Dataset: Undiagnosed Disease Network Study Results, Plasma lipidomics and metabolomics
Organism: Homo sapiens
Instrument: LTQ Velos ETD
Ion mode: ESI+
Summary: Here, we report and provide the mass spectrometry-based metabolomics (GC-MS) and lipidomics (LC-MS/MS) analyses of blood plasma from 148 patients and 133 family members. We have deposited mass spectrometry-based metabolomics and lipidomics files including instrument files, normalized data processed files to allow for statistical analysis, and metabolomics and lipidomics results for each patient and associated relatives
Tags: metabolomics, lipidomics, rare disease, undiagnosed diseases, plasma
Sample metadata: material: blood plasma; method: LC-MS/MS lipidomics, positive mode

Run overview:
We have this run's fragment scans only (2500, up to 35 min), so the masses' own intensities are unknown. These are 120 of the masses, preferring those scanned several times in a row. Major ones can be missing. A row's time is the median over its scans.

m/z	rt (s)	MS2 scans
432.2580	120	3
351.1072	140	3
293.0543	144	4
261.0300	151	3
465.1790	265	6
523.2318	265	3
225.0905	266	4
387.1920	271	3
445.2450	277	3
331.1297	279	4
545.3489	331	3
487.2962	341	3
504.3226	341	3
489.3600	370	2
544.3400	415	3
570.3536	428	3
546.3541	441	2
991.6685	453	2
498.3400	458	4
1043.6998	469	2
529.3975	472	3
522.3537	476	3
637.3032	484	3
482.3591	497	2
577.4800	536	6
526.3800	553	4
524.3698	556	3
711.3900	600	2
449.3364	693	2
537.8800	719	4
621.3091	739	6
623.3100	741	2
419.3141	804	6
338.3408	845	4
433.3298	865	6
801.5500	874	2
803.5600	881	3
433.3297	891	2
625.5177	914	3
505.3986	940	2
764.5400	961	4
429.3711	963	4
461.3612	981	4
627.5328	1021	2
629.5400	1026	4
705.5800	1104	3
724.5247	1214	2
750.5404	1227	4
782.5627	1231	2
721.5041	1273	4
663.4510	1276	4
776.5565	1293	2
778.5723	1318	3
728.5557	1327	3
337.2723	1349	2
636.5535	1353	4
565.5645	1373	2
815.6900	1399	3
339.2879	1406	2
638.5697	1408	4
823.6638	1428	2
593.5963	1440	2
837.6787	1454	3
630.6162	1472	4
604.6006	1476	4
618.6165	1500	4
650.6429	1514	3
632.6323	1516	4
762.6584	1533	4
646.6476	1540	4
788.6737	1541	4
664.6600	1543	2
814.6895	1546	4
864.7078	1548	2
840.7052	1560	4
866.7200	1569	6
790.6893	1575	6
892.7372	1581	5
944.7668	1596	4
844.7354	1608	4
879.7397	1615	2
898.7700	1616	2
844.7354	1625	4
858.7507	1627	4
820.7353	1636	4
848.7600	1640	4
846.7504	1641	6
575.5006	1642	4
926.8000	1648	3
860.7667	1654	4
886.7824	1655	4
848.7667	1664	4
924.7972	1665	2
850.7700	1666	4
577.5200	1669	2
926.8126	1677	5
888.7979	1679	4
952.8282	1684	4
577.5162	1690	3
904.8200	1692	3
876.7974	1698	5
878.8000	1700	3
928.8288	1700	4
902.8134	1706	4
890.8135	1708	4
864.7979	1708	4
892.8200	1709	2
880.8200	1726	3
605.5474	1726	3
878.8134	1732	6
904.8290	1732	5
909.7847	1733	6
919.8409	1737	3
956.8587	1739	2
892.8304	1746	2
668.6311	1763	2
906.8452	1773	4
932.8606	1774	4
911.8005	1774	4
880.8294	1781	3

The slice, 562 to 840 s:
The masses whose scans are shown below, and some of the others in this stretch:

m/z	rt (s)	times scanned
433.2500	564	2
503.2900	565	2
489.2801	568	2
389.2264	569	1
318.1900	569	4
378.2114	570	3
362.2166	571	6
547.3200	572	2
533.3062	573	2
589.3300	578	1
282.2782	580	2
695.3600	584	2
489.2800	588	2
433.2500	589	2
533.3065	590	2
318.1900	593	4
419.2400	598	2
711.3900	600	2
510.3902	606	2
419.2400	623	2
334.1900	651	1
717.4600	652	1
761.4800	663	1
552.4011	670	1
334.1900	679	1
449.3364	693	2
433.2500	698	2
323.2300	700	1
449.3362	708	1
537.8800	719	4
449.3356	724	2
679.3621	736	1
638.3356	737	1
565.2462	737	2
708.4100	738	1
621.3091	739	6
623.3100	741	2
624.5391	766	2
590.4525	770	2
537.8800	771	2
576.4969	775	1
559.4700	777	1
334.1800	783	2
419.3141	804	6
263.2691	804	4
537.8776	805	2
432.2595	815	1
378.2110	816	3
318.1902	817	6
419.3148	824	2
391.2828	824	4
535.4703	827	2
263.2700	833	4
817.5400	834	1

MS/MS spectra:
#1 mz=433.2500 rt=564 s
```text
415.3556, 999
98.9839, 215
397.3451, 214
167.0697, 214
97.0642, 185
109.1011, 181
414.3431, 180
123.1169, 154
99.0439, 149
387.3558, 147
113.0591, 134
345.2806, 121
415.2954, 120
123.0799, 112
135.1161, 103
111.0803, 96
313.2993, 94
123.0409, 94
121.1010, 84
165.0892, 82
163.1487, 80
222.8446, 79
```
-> By mass alone: 135.1161 C10H15+, 123.1169 C9H15+, 121.1010 C9H13+, 111.0803 C7H11O+, 109.1011 C8H13+, 99.0439 C5H7O2+.

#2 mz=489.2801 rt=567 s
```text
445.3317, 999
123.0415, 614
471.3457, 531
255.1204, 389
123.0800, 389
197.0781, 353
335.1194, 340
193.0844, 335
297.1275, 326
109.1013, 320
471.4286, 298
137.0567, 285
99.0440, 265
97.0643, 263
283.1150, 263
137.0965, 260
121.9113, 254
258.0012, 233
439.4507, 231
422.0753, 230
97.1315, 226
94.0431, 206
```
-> Ion formula probably C26H42NaO7+. A better scan would help confirm this.

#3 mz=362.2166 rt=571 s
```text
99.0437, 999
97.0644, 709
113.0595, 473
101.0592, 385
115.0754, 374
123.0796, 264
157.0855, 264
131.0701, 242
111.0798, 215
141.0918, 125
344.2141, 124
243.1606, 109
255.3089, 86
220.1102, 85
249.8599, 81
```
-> Likely formula C17H28O7 ([M+NH4]+, ion C17H32NO7+).
Peak formulas, by exact mass:
243.1606 C16H21NO+•
157.0855 C8H13O3+
131.0701 C6H11O3+
123.0796 C8H11O+
115.0754 C6H11O2+
113.0595 C6H9O2+
111.0798 C7H11O+
101.0592 C5H9O2+
99.0437 C5H7O2+
97.0644 C6H9O+

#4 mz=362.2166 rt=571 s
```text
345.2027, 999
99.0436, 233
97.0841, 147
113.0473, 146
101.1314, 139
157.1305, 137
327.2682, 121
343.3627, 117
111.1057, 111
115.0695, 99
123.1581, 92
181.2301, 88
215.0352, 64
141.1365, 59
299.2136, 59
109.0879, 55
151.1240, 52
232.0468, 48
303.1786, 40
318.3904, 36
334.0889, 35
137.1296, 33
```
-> Ion formula C17H32NO7+; adduct and structure open. A better scan would help confirm this.

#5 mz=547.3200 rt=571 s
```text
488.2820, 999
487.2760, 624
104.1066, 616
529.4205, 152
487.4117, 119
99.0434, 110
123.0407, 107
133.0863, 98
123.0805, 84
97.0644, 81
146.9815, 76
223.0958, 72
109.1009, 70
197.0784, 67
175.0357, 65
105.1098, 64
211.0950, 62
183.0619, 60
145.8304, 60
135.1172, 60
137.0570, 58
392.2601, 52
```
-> By mass alone: 135.1172 C10H15+, 133.0863 C6H13O3+, 123.0805 C8H11O+, 109.1009 C8H13+, 104.1066 C5H14NO+, 97.0644 C6H9O+. Possible markers: 104.1066 (choline).

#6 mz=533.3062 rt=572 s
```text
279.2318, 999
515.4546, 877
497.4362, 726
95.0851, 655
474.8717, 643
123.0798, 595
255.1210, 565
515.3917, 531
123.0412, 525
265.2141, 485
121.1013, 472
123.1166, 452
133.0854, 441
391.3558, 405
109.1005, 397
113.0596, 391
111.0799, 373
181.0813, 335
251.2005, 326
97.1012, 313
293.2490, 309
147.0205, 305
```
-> Ion formula probably C30H45O8+. A better scan would help confirm this.
Peak formulas, by exact mass:
279.2318 C18H31O2+
255.1210 C13H19O5+
251.2005 C16H27O2+
123.1166 C9H15+
123.0798 C8H11O+
121.1013 C9H13+
113.0596 C6H9O2+
111.0799 C7H11O+
109.1005 C8H13+
97.1012 C7H13+
95.0851 C7H11+

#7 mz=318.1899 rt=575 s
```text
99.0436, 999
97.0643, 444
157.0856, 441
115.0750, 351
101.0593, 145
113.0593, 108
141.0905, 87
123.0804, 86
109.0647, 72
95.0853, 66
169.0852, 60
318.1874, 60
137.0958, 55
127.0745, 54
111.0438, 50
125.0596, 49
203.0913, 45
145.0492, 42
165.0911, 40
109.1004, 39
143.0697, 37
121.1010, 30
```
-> Likely formula C15H24O6 ([M+NH4]+, ion C15H28NO6+).
Peak formulas, by exact mass:
318.1874 C15H28NO6+ (precursor)
203.0913 C9H15O5+
169.0852 C9H13O3+
165.0911 C10H13O2+
157.0856 C8H13O3+
145.0492 C6H9O4+
141.0905 C8H13O2+
137.0958 C9H13O+
127.0745 C7H11O2+
125.0596 C7H9O2+
123.0804 C8H11O+
115.0750 C6H11O2+
113.0593 C6H9O2+
111.0438 C6H7O2+
109.0647 C7H9O+
101.0593 C5H9O2+
99.0436 C5H7O2+
97.0643 C6H9O+
95.0853 C7H11+
Candidates for C15H24O6 [M+NH4]+, with the chance of each:
0.11 CC=COC1C(C2COC(C)(C)O2)OC2OC(C)(C)OC21
0.89 something else

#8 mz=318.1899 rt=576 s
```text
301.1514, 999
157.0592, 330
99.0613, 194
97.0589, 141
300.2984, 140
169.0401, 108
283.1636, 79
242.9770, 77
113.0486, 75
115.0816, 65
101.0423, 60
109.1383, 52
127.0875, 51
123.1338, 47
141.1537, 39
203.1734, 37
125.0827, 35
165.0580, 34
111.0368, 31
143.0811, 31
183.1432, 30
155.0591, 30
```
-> Ion formula C15H28NO6+; adduct and structure open. A better scan would help confirm this.

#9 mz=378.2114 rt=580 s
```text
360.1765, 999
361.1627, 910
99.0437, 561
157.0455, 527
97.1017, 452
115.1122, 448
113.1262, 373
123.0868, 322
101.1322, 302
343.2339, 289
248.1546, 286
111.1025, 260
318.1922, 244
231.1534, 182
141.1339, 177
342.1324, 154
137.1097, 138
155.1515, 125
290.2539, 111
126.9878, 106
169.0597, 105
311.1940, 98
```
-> Ion formula probably C17H32NO8+. A better scan would help confirm this.

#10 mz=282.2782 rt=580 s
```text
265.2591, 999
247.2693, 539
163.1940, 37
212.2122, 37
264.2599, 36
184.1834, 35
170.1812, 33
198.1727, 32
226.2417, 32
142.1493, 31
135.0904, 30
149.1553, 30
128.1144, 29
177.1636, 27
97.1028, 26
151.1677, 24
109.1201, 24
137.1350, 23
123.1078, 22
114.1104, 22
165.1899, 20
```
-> Ion formula probably C18H36NO+. Some main peaks are unassigned, so the spectrum may be mixed.

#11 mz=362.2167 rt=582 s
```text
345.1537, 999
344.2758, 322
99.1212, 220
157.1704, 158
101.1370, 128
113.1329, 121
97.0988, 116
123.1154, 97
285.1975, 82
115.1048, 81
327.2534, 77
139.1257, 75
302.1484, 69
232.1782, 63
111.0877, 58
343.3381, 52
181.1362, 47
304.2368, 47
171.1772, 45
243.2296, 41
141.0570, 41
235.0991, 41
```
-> Ion formula C17H32NO7+; adduct and structure open. A better scan would help confirm this.

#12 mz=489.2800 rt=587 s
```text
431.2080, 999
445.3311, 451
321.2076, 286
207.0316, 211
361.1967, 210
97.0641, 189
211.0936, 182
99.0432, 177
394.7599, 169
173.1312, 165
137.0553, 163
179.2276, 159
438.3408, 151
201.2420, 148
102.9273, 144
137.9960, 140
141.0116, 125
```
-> Ion formula probably C26H42NaO7+. A better scan would help confirm this.

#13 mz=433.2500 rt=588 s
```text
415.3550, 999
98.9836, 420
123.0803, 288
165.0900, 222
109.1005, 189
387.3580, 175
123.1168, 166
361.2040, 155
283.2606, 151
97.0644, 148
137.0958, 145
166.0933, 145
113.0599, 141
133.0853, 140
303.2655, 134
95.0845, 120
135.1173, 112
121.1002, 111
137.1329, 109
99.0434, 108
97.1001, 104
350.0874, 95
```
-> By mass alone: 137.1329 C10H17+, 137.0958 C9H13O+, 135.1173 C10H15+, 123.1168 C9H15+, 123.0803 C8H11O+, 121.1002 C9H13+, 113.0599 C6H9O2+, 109.1005 C8H13+, 97.0644 C6H9O+.

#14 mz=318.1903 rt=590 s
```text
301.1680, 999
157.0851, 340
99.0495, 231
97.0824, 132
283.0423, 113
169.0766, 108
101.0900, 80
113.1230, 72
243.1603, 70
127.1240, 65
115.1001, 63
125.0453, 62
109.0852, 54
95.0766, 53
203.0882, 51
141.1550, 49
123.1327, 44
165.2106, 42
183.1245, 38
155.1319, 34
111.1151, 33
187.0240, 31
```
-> Ion formula C15H28NO6+; adduct and structure open. A better scan would help confirm this.

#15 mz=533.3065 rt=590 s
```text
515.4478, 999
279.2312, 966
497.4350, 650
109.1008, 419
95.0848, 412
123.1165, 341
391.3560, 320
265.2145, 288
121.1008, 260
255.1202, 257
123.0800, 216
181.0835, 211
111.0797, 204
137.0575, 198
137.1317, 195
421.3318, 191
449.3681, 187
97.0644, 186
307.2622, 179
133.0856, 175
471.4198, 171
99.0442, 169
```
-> Ion formula probably C30H45O8+. A better scan would help confirm this.
Peak formulas, by exact mass:
307.2622 C20H35O2+
279.2312 C18H31O2+
265.2145 C17H29O2+
137.1317 C10H17+
123.1165 C9H15+
123.0800 C8H11O+
121.1008 C9H13+
111.0797 C7H11O+
109.1008 C8H13+
99.0442 C5H7O2+
97.0644 C6H9O+
95.0848 C7H11+

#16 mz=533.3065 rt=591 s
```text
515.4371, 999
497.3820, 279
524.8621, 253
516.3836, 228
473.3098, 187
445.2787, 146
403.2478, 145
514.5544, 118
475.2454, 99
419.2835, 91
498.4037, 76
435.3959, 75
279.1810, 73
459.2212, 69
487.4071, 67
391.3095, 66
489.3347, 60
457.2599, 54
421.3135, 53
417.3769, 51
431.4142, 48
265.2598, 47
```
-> Ion formula probably C30H45O8+. A better scan would help confirm this.

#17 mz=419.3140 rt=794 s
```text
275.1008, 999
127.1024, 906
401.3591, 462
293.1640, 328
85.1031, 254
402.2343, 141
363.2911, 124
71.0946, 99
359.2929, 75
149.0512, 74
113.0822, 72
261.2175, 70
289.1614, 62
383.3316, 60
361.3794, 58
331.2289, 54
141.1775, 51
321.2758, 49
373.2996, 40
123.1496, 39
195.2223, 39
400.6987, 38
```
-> Ion formula C26H43O4+; adduct and structure open. A better scan would help confirm this. Some main peaks are unassigned, so the spectrum may be mixed.

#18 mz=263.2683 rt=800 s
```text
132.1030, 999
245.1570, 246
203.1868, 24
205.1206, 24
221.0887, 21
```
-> Ion formula probably C14H35N2O2+. A better scan would help confirm this.

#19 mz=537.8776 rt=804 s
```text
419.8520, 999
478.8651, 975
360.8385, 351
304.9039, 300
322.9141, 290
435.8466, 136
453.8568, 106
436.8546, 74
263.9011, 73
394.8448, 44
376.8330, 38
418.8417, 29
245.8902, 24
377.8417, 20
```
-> Reads as inorganic or metal-containing ion.

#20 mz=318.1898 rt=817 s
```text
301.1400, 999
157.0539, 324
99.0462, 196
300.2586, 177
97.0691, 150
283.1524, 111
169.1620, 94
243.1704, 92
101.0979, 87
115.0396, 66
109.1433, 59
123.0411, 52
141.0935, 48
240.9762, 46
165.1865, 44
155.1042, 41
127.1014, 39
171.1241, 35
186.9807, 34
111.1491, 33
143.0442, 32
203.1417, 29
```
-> Ion formula C15H28NO6+; adduct and structure open. A better scan would help confirm this. Some main peaks are unassigned, so the spectrum may be mixed.

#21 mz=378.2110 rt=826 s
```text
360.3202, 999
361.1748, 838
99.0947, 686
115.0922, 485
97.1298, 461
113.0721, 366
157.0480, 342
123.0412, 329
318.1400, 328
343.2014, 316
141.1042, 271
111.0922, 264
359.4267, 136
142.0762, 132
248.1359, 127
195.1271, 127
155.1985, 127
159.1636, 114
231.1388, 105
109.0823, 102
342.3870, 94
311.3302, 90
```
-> Ion formula probably C17H32NO8+. A better scan would help confirm this.

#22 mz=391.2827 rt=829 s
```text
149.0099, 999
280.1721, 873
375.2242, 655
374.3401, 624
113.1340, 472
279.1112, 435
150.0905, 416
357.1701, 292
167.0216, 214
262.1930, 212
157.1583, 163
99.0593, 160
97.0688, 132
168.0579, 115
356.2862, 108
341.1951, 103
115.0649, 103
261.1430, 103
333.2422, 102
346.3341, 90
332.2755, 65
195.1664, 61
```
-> Ion formula probably C24H39O4+. Some main peaks are unassigned, so the spectrum may be mixed.

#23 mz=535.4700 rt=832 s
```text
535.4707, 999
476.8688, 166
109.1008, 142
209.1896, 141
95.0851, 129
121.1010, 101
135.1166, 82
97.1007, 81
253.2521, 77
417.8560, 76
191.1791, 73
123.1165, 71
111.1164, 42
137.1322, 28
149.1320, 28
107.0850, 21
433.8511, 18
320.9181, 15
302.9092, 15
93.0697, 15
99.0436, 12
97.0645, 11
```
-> Ion formula C34H63O4+; adduct and structure open. Likely class: Glycerolipids. A better scan would help confirm this.
Peak formulas, by exact mass:
535.4707 C34H63O4+ (precursor)
253.2521 C17H33O+
209.1896 C14H25O+
191.1791 C14H23+
149.1320 C11H17+
137.1322 C10H17+
135.1166 C10H15+
123.1165 C9H15+
121.1010 C9H13+
111.1164 C8H15+
109.1008 C8H13+
107.0850 C8H11+
99.0436 C5H7O2+
97.1007 C7H13+
97.0645 C6H9O+
95.0851 C7H11+
93.0697 C7H9+

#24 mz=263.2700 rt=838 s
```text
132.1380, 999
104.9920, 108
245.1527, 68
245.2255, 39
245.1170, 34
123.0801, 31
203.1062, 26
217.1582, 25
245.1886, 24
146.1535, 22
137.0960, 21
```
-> Ion formula probably C14H35N2O2+.
Peak formulas, by exact mass:
132.1380 C7H18NO+

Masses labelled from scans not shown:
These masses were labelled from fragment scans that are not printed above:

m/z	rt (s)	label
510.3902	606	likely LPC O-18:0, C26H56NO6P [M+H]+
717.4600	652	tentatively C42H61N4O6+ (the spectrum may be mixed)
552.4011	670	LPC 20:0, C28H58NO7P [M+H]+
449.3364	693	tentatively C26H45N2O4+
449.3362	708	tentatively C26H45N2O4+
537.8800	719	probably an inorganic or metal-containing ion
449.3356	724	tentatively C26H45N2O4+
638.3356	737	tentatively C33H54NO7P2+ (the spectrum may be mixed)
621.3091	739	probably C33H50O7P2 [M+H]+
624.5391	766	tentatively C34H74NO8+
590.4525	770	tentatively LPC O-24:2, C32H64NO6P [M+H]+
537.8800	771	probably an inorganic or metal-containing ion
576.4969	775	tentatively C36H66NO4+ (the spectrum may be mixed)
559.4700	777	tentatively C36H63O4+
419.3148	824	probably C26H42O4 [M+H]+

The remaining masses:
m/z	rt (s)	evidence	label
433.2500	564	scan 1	unknown
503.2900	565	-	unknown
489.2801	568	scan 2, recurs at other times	tentatively C26H42NaO7+ (perhaps background, or a peak's tail)
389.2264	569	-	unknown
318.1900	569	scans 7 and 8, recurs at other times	probably C15H24O6 [M+NH4]+ (perhaps background, or a peak's tail)
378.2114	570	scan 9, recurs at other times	tentatively C17H32NO8+ (perhaps background, or a peak's tail)
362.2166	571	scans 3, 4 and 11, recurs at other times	probably C17H28O7 [M+NH4]+ (perhaps background, or a peak's tail)
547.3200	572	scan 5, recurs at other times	unknown (perhaps background, or a peak's tail)
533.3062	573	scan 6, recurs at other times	tentatively C30H45O8+ (perhaps background, or a peak's tail)
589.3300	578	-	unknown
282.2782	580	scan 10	tentatively C18H36NO+ (the spectrum may be mixed)
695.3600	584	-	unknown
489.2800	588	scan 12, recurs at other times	tentatively C26H42NaO7+ (perhaps background, or a peak's tail)
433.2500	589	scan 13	unknown
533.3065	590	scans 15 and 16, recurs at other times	tentatively C30H45O8+ (perhaps background, or a peak's tail)
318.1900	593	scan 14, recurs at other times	probably C15H28NO6+ (perhaps background, or a peak's tail)
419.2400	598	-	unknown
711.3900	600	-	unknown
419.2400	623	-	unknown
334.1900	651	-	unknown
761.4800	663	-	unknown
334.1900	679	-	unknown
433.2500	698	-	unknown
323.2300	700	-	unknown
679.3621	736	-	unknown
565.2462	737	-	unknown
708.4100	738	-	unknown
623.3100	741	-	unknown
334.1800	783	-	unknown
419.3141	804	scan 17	probably C26H43O4+ (the spectrum may be mixed)
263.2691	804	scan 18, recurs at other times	tentatively C14H35N2O2+ (perhaps background, or a peak's tail)
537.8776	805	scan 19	probably an inorganic or metal-containing ion
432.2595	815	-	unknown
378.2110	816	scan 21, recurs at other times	tentatively C17H32NO8+ (perhaps background, or a peak's tail)
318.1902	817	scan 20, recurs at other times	probably C15H28NO6+ (the spectrum may be mixed) (perhaps background, or a peak's tail)
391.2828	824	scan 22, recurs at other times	tentatively C24H39O4+ (the spectrum may be mixed) (perhaps background, or a peak's tail)
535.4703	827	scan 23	probably C34H63O4+
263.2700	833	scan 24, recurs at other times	tentatively C14H35N2O2+ (perhaps background, or a peak's tail)
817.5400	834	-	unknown